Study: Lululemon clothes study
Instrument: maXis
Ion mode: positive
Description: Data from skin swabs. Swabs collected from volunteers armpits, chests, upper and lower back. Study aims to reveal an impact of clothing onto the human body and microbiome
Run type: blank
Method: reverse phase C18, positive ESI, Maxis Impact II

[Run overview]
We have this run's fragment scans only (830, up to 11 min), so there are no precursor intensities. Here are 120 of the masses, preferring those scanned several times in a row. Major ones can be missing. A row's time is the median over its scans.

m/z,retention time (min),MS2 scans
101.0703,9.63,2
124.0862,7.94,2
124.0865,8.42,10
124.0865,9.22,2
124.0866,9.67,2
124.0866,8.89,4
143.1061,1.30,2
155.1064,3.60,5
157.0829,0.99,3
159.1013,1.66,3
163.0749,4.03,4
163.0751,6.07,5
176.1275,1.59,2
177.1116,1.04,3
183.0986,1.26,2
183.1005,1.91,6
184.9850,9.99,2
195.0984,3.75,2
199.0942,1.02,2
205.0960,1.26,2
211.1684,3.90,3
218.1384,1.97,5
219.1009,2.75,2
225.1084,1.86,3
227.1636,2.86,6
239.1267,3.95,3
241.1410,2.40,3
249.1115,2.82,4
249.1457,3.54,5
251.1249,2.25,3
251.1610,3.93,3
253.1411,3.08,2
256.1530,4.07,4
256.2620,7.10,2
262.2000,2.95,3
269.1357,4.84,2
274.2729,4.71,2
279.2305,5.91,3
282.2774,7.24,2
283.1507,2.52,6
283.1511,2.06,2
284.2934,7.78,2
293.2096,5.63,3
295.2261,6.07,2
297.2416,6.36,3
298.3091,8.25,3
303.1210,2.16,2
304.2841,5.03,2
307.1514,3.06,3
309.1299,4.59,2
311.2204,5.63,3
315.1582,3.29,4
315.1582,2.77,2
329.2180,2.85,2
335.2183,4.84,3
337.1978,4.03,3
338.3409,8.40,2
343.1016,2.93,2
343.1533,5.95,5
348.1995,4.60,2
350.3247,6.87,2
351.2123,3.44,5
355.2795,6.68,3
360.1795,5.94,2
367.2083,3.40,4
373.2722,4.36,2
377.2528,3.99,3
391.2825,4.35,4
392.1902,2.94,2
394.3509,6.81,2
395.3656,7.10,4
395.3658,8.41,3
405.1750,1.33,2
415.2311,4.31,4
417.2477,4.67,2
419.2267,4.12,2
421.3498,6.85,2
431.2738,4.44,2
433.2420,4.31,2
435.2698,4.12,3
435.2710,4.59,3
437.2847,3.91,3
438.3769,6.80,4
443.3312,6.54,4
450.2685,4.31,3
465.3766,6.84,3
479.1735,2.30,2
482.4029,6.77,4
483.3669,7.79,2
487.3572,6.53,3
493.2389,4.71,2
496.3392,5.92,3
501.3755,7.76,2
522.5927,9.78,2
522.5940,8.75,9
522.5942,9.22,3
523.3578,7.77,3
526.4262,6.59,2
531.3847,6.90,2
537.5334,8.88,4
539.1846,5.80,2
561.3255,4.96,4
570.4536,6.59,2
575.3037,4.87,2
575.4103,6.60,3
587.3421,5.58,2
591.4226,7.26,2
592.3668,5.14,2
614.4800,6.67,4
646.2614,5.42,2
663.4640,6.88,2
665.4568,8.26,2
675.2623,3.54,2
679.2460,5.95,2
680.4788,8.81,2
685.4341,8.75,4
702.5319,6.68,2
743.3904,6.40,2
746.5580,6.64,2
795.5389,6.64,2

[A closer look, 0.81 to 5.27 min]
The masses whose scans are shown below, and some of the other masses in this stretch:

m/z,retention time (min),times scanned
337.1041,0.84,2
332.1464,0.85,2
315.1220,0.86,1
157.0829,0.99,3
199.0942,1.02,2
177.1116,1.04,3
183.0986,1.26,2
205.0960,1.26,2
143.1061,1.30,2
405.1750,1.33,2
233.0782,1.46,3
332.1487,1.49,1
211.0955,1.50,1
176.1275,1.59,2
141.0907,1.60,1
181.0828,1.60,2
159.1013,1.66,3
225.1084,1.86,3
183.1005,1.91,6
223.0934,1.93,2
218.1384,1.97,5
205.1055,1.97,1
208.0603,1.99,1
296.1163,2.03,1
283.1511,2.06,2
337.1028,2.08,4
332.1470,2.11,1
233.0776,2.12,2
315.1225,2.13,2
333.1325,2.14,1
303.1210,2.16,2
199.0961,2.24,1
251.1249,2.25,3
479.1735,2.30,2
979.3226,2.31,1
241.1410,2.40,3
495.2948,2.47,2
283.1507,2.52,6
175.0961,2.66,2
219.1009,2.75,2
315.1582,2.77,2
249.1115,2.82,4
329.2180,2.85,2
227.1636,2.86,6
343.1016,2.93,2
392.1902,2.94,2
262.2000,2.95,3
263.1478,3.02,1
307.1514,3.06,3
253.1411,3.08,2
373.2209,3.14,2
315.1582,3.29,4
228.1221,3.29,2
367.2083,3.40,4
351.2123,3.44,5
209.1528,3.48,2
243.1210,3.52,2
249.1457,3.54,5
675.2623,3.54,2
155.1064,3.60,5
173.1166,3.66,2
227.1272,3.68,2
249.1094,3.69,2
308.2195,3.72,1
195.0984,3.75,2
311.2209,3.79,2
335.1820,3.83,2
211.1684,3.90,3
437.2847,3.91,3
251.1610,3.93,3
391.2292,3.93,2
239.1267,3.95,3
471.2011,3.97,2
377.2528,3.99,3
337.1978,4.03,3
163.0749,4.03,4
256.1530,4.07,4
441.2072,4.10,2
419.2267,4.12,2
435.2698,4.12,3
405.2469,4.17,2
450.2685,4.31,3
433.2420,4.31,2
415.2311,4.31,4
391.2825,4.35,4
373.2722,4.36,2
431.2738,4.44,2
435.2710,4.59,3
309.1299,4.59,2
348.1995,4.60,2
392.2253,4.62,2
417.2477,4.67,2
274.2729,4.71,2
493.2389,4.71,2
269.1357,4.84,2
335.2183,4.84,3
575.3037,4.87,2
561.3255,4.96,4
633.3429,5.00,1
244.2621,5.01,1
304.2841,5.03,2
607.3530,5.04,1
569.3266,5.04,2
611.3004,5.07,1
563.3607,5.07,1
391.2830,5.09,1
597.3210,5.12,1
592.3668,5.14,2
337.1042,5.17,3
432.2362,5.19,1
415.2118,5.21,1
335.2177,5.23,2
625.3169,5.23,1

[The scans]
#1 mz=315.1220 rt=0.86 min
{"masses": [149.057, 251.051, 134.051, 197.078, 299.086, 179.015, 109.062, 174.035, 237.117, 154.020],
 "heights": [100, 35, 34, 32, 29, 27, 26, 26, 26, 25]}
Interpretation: Tentative composition C18H19O5+. This scan alone may not settle the call. Much of the strong signal is not assigned to this ion.

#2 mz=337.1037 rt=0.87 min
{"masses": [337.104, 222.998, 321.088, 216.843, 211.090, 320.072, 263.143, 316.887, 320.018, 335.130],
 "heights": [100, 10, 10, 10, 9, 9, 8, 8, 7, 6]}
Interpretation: Composition C18H18NaO5+; not identified further. Another ion of the same compound would help confirm this.

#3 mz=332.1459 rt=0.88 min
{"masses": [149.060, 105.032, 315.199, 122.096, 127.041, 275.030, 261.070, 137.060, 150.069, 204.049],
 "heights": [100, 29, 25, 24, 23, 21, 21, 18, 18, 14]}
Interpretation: Composition C18H22NO5+; not identified further. This scan alone may not settle the call. (p = 0.91).
Peak assignments:
- 149.060 C9H9O2+
- 137.060 C8H9O2+
- 105.032 C7H5O+

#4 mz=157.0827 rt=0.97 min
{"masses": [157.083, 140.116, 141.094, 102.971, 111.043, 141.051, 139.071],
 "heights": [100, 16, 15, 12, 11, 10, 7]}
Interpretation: Tentative composition C6H14NaO3+. This scan alone may not settle the call.

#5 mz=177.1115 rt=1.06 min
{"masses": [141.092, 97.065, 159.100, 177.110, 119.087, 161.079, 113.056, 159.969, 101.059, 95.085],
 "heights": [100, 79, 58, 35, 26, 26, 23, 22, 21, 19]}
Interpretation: Ion C8H17O4+, likely [M+H]+ of C8H16O4; structure open. (p = 0.82).
Possible structures for C8H16O4 [M+H]+ (probability):
- 5-hydroperoxy-6-hydroxyoctan-3-one, CCC(=O)CC(OO)C(O)CC, p=5%
- 2,3,5,6-tetramethyl-1,4-dioxane-2,5-diol, CC1OC(C)(O)C(C)OC1(C)O, p=4%
- 2,6,7-trihydroxyoctan-3-one, CC(O)C(=O)CCC(O)C(C)O, p=4%
- none of these, p=87%
Peak assignments:
- 161.079 C7H13O4+ (CH4 lost)
- 141.092 C8H13O2+ (2 H2O lost)
- 101.059 C5H9O2+ (C3H8O2 lost)
- 97.065 C6H9O+
- 95.085 C7H11+

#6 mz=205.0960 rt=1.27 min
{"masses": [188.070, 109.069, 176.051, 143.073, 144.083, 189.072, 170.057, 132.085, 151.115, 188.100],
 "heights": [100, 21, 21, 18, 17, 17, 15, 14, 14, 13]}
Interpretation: Ion C11H13N2O2+, likely [M+H]+ of C11H12N2O2; structure open.

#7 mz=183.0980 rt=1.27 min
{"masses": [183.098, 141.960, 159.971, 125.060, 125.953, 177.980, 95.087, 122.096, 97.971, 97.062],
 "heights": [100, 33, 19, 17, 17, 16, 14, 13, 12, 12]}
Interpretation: Reads as inorganic or metal-containing ion. This scan alone may not settle the call. (p = 0.78)

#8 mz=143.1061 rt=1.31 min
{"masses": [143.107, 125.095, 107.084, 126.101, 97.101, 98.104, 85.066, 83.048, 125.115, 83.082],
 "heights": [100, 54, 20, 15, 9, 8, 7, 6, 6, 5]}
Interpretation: Ion C8H15O2+, likely [M+H]+ of C8H14O2; structure open. This scan alone may not settle the call. (p = 0.92).
Possible structures for C8H14O2 [M+H]+ (probability):
- gamma-Octanolactone, CCCCC1CCC(=O)O1, p=9%
- 3,6-Octanedione, CCC(=O)CCC(=O)CC, p=4%
- 6-methylheptane-2,5-dione, CC(=O)CCC(=O)C(C)C, p=3%
- 3-methylheptane-2,6-dione, CC(=O)CCC(C)C(C)=O, p=3%
- 2,5-Octanedione, CCCC(=O)CCC(C)=O, p=3%
- none of these, p=78%
Peak assignments:
- 143.107 C8H15O2+ precursor
- 125.095 C8H13O+ (H2O lost)
- 107.084 C8H11+ (2 H2O lost)
- 97.101 C7H13+ (CH2O2 lost)
- 85.066 C5H9O+ (C3H6O lost)
- 83.048 C5H7O+ (C3H8O lost)

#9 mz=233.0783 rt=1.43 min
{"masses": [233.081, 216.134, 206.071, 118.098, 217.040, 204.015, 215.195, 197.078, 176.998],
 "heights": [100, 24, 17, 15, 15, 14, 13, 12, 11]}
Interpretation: Tentative composition C11H14NaO4+. This scan alone may not settle the call.

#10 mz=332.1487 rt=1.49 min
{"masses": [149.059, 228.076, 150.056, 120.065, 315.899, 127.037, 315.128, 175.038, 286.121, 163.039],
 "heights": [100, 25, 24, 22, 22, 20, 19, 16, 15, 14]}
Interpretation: Tentative composition C18H22NO5+. (p = 0.73).
Peak assignments:
- 175.038 C10H7O3+
- 163.039 C9H7O3+
- 150.056 C8H8NO2+
- 149.059 C9H9O2+
- 120.065 C4H10NO3+

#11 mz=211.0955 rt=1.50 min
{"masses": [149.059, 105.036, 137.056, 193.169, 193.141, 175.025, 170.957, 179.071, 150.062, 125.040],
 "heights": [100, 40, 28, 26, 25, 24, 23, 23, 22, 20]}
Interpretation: Tentatively 2-(2-Hydroxyethoxy)ethyl benzoate, O=C(OCCOCCO)c1ccccc1 (C11H14O4, [M+H]+). Much of the strong signal is not assigned to this ion.

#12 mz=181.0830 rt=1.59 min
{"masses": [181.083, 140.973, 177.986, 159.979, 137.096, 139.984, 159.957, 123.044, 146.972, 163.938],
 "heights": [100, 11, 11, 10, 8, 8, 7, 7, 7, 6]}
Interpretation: Composition C8H14NaO3+; not identified further. Another ion of the same compound would help confirm this.

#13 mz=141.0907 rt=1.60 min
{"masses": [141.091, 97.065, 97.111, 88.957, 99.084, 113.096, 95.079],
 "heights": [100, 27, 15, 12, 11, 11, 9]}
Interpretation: Tentative composition C8H13O2+.

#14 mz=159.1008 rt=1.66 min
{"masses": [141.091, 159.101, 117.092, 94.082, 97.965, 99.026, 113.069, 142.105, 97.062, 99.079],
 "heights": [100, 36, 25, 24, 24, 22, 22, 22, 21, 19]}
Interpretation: Composition C8H15O3+; not identified further.

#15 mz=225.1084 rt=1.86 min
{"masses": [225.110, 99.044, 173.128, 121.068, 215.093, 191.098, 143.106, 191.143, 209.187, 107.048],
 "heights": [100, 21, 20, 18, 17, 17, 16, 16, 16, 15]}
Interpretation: No confident formula. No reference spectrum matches.

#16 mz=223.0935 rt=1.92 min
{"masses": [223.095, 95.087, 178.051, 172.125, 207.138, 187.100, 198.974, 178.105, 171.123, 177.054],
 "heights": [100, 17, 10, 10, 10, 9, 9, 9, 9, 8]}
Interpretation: Tentative composition C10H16NaO4+. This scan alone may not settle the call.

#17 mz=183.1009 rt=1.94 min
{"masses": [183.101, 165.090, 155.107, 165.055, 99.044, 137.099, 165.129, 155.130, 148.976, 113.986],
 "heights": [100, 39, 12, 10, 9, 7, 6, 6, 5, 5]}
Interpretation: Ion C10H15O3+, likely [M+H]+ of C10H14O3; structure open. (p = 0.81).
Peak assignments:
- 183.101 C10H15O3+ precursor
- 165.090 C10H13O2+ (H2O lost)
- 155.107 C9H15O2+ (CO lost)
- 99.044 C5H7O2+ (C5H8O lost)

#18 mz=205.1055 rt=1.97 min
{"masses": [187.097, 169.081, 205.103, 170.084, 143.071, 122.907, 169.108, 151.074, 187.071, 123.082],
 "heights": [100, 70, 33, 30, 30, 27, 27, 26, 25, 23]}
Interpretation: Composition C9H17O5+; not identified further. This scan alone may not settle the call.

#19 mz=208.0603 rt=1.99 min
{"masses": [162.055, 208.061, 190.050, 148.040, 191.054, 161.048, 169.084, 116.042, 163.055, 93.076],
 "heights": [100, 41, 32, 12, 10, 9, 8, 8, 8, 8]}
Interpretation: Composition C10H10NO4+; not identified further. This scan alone may not settle the call. (p = 0.92).
Peak assignments:
- 208.061 C10H10NO4+ precursor
- 190.050 C10H8NO3+ (H2O lost)
- 162.055 C9H8NO2+ (CH2O2 lost)
- 148.040 C8H6NO2+ (C2H4O2 lost)

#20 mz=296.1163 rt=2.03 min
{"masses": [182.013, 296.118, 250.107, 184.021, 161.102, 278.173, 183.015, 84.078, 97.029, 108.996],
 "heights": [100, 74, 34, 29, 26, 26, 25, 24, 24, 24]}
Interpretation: Tentative composition C11H22NO6S+. This scan alone may not settle the call.

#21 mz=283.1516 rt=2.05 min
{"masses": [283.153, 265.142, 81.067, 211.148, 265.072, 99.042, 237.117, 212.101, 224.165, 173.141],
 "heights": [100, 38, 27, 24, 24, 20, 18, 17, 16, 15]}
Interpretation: Tentative composition C15H23O5+. This scan alone may not settle the call.

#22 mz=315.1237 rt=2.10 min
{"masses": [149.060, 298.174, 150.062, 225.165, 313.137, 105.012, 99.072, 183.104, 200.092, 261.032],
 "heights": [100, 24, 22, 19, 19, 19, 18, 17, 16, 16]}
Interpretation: Tentatively Diethylene glycol dibenzoate, O=C(OCCOCCOC(=O)c1ccccc1)c1ccccc1 (C18H18O5, [M+H]+). Much of the strong signal is not assigned to this ion.

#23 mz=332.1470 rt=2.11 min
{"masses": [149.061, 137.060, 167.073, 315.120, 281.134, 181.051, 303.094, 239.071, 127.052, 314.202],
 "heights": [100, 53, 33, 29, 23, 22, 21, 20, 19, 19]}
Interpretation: Appears at about the same time as scan 22, and together they fit one molecule, C18H18O5, as [M+H]+ there and [M+NH4]+ here. That would make the ion C18H22NO5+.
Peak assignments:
- 315.120 C18H19O5+ (NH3 lost)
- 239.071 C15H11O3+
- 181.051 C9H9O4+
- 149.061 C9H9O2+
- 137.060 C8H9O2+
- 127.052 C10H7+

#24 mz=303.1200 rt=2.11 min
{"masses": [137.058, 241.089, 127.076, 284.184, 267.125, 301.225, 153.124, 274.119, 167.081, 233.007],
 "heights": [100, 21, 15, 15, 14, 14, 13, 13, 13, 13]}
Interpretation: Tentative composition C17H19O5+. This scan alone may not settle the call. Much of the strong signal is not assigned to this ion.

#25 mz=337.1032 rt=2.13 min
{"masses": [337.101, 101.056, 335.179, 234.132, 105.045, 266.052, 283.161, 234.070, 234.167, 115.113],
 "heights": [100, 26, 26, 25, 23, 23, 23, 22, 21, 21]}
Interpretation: Tentative composition C18H18NaO5+. Another ion of the same compound would help confirm this. Much of the strong signal is not assigned to this ion.

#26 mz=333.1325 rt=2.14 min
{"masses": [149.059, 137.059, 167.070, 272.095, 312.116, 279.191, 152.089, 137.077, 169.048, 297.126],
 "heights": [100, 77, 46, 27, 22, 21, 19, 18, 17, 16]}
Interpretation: Tentative composition C18H21O6+. (p = 0.55).
Peak assignments:
- 169.048 C8H9O4+
- 167.070 C9H11O3+
- 149.059 C9H9O2+
- 137.059 C8H9O2+

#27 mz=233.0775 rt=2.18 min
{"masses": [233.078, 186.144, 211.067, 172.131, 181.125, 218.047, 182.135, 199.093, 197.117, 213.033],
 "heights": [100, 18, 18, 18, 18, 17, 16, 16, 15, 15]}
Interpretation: Tentative composition C11H14NaO4+. Another ion of the same compound would help confirm this. Much of the strong signal is not assigned to this ion.

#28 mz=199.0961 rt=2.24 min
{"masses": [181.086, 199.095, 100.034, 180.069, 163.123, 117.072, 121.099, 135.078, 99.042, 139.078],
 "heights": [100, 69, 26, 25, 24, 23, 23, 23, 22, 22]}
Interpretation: Composition C10H15O4+; not identified further. Much of the strong signal is not assigned to this ion.

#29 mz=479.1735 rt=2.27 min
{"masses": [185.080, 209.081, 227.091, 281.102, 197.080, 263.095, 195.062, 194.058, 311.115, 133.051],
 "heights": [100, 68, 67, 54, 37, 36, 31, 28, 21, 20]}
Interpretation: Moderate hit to Kelampayoside A, COc1cc(OC2OC(COC3OCC(O)(CO)C3O)C(O)C(O)C2O)cc(OC)c1OC; C20H30O13 as [M+H]+. The formula is firmer than the structure. (Organooxygen compounds).
Peak assignments:
- 311.115 C15H19O7+
- 281.102 C14H17O6+
- 263.095 C14H15O5+
- 227.091 C11H15O5+
- 209.081 C11H13O4+
- 197.080 C10H13O4+
- 185.080 C9H13O4+
- 133.051 C5H9O4+

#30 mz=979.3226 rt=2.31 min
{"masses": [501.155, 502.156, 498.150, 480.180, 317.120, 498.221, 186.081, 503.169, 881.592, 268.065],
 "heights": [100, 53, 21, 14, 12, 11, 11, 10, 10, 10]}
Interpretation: Appears at about the same time as scan 29, and the two masses fit one molecule, C20H30O13, as [M+H]+ there and [2M+Na]+ here. The ion is then C40H60NaO26+.

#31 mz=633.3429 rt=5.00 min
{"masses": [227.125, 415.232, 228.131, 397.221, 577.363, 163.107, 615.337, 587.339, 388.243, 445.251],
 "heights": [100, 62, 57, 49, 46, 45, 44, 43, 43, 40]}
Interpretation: Losses from the precursor: H2O to 615.337, CH2O2 to 587.339. No confident formula. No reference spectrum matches.

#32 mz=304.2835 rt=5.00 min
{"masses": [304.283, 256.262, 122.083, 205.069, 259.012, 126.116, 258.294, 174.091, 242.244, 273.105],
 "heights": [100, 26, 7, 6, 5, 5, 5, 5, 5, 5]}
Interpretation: Tentative composition C17H38NO3+.

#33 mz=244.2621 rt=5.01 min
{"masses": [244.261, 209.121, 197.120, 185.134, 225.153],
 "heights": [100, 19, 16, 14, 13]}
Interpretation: Tentative composition C15H34NO+.

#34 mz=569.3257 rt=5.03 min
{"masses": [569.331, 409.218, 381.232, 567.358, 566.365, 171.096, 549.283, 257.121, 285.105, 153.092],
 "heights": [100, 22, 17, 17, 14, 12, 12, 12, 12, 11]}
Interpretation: Tentative composition C28H50NaO10+. Another ion of the same compound would help confirm this.

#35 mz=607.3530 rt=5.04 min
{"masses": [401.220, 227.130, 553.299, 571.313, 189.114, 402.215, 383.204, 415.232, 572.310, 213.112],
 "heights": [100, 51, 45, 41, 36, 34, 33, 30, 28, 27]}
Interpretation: Tentative composition C29H52NO12+. The selected precursor is its M+1 isotope peak. (p = 0.80)

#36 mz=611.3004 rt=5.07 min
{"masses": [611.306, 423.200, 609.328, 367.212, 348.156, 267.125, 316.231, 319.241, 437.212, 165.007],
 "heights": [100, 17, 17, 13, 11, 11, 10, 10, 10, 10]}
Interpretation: Tentative composition C29H48NaO12+. Another ion of the same compound would help confirm this. (p = 0.81).
Peak assignments:
- 611.306 C29H48NaO12+ precursor
- 267.125 C14H19O5+

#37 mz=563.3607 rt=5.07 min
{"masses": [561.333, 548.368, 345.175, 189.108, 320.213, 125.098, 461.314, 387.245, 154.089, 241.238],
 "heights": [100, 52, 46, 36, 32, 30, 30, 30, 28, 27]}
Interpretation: Small ions: 125.098 C8H13O+. No confident formula. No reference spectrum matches.

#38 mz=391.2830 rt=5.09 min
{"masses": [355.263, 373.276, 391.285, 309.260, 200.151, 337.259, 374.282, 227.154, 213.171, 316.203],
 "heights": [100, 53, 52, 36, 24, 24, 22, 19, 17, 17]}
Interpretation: Composition C24H39O4+; not identified further.

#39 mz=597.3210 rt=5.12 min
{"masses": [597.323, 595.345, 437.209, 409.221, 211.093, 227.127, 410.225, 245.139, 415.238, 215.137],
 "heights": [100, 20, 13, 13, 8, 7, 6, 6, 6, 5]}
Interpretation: Composition C29H50NaO11+; not identified further. Another ion of the same compound would help confirm this.

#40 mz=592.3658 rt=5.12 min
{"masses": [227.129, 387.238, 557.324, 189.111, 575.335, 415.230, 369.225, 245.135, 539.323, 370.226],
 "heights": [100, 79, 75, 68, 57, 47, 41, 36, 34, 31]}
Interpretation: Composition C29H54NO11+; not identified further. This scan alone may not settle the call. (p = 0.93).
Peak assignments:
- 539.323 C29H47O9+ (2 H2O + NH3 lost)
- 415.230 C21H35O8+
- 387.238 C20H35O7+
- 370.226 C19H32NO6+
- 369.225 C20H33O6+
- 245.135 C19H17+
- 227.129 C12H19O4+
- 189.111 C9H17O4+

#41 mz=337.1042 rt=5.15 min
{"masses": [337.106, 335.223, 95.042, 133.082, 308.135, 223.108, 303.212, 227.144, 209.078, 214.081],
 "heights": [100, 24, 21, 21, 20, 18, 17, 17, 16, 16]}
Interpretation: Tentative composition C18H18NaO5+. Another ion of the same compound would help confirm this. Much of the strong signal is not assigned to this ion.

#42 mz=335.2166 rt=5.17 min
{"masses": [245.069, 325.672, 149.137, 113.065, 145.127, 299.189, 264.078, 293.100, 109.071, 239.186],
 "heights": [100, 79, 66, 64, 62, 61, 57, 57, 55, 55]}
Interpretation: Tentative composition C18H32NaO4+. Another ion of the same compound would help confirm this. Much of the strong signal is not assigned to this ion.

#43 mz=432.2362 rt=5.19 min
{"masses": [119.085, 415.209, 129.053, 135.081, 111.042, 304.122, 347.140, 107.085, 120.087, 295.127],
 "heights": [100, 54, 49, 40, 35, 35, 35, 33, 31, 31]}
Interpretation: Composition C24H34NO6+; not identified further. This scan alone may not settle the call. Much of the strong signal is not assigned to this ion.

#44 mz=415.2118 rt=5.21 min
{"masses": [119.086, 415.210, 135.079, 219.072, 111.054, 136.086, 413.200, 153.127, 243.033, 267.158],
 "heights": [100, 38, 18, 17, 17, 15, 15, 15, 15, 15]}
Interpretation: Tentative composition C24H31O6+. This scan alone may not settle the call. Much of the strong signal is not assigned to this ion.

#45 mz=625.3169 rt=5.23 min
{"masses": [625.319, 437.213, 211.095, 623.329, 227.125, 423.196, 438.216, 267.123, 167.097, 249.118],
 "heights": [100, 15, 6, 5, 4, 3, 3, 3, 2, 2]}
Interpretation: Composition C30H50NaO12+; not identified further. Another ion of the same compound would help confirm this.

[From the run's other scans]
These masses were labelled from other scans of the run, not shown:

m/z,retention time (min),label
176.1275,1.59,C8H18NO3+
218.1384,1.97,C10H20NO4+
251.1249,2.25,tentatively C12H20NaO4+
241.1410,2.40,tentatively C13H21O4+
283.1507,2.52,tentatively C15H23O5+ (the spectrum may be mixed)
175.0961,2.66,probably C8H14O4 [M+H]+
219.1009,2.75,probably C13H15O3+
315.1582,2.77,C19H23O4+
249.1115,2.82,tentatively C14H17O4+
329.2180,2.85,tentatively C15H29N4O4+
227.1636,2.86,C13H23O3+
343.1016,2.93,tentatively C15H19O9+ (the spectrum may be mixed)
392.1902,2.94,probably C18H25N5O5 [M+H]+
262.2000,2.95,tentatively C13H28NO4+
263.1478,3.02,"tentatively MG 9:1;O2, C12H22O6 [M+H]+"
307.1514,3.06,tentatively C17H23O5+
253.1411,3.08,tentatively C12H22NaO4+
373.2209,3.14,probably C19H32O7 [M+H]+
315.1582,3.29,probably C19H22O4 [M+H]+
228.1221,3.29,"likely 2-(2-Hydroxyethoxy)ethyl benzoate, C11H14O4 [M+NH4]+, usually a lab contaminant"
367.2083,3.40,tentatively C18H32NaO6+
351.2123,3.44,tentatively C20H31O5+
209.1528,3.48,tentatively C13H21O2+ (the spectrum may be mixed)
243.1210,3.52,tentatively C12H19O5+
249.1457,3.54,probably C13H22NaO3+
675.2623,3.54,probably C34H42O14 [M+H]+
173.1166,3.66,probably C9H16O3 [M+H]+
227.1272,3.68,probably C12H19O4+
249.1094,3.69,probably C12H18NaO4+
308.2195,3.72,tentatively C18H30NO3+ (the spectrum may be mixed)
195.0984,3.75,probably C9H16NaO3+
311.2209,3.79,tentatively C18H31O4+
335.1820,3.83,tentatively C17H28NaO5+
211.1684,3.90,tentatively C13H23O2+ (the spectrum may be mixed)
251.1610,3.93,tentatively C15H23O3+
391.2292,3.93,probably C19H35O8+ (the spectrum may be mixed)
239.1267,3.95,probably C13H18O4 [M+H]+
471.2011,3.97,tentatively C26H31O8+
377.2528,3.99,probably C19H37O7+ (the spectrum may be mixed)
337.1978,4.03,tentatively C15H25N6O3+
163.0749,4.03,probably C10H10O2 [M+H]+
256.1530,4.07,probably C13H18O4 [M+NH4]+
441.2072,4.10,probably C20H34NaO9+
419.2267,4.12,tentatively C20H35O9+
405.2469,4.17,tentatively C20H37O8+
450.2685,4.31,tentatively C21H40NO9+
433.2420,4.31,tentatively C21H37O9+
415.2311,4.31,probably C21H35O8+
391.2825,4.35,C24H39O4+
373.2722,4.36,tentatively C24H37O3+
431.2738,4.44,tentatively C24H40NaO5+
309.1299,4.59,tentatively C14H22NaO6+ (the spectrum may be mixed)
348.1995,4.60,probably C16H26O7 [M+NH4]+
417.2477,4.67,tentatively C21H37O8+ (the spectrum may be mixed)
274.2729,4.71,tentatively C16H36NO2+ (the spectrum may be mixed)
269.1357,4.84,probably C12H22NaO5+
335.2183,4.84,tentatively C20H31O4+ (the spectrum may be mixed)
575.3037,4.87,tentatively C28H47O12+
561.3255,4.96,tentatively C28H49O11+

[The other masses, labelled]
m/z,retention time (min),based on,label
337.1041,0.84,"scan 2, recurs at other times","probably C18H18NaO5+ (perhaps background, or a peak's tail)"
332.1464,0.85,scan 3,probably C18H22NO5+
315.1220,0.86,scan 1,tentatively C18H19O5+ (the spectrum may be mixed)
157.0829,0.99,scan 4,tentatively C6H14NaO3+
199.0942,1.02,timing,probably [M+Na]+ of the molecule that gives 177.1116 (C8H16O4)
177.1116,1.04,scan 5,probably C8H16O4 [M+H]+
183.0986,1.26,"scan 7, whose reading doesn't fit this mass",no label
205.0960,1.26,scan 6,probably C11H12N2O2 [M+H]+
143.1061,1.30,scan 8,probably C8H14O2 [M+H]+
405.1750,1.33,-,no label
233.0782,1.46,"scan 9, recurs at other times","tentatively C11H14NaO4+ (perhaps background, or a peak's tail)"
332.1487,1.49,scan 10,tentatively C18H22NO5+
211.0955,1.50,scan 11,"tentatively 2-(2-Hydroxyethoxy)ethyl benzoate, C11H14O4 [M+H]+ (the spectrum may be mixed), usually a lab contaminant"
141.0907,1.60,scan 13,tentatively C8H13O2+
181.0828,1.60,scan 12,probably C8H14NaO3+
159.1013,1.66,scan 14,probably C8H15O3+
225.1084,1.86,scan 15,no label
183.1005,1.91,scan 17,probably C10H14O3 [M+H]+
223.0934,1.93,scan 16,tentatively C10H16NaO4+
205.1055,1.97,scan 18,probably C9H17O5+
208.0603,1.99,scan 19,probably C10H10NO4+
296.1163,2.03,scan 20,tentatively C11H22NO6S+
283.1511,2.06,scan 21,tentatively C15H23O5+
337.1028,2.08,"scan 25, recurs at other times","tentatively C18H18NaO5+ (the spectrum may be mixed) (perhaps background, or a peak's tail)"
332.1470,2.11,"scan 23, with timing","probably [M+NH4]+ of the molecule that gives 315.1225 (tentatively Diethylene glycol dibenzoate), usually a lab contaminant"
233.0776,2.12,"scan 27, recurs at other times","tentatively C11H14NaO4+ (the spectrum may be mixed) (perhaps background, or a peak's tail)"
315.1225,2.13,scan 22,"tentatively Diethylene glycol dibenzoate, C18H18O5 [M+H]+ (the spectrum may be mixed), usually a lab contaminant"
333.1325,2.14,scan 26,tentatively C18H21O6+
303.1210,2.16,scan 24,tentatively C17H19O5+ (the spectrum may be mixed)
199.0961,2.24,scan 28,probably C10H15O4+ (the spectrum may be mixed)
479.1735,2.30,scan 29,"tentatively Kelampayoside A or an isomer, C20H30O13 [M+H]+"
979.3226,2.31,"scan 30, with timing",probably [2M+Na]+ of the molecule that gives 479.1735 (tentatively Kelampayoside A or an isomer)
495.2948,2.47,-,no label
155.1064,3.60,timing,probably [M+H-H2O]+ of the molecule that gives 173.1166 (C9H16O3)
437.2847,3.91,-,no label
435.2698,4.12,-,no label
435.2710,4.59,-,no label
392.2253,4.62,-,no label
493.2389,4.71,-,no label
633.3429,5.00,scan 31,no label
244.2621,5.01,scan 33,tentatively C15H34NO+
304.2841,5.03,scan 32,tentatively C17H38NO3+
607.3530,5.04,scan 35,perhaps an isotope peak of C29H52NO12+
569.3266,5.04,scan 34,tentatively C28H50NaO10+
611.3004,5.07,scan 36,tentatively C29H48NaO12+
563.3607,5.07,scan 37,no label
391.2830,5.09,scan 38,probably C24H39O4+
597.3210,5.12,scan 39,probably C29H50NaO11+
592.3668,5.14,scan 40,probably C29H54NO11+
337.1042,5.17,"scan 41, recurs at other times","tentatively C18H18NaO5+ (the spectrum may be mixed) (perhaps background, or a peak's tail)"
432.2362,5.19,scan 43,probably C24H34NO6+ (the spectrum may be mixed)
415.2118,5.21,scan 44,tentatively C24H31O6+ (the spectrum may be mixed)
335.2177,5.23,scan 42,tentatively C18H32NaO4+ (the spectrum may be mixed)
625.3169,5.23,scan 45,probably C30H50NaO12+

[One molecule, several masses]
- At 1.04 min, 2 masses probably come from one molecule, C8H16O4: 177.1116 [M+H]+ and 199.0942 [M+Na]+.
- At 2.13 min, 2 masses probably come from one molecule, tentatively Diethylene glycol dibenzoate (C18H18O5), usually a lab contaminant: 315.1225 [M+H]+ and 332.1470 [M+NH4]+.
- At 2.30 min, 2 masses probably come from one molecule, tentatively Kelampayoside A or an isomer (C20H30O13): 479.1735 [M+H]+ and 979.3226 [2M+Na]+.
- At 3.66 min, 2 masses probably come from one molecule, C9H16O3: 173.1166 [M+H]+ and 155.1064 [M+H-H2O]+.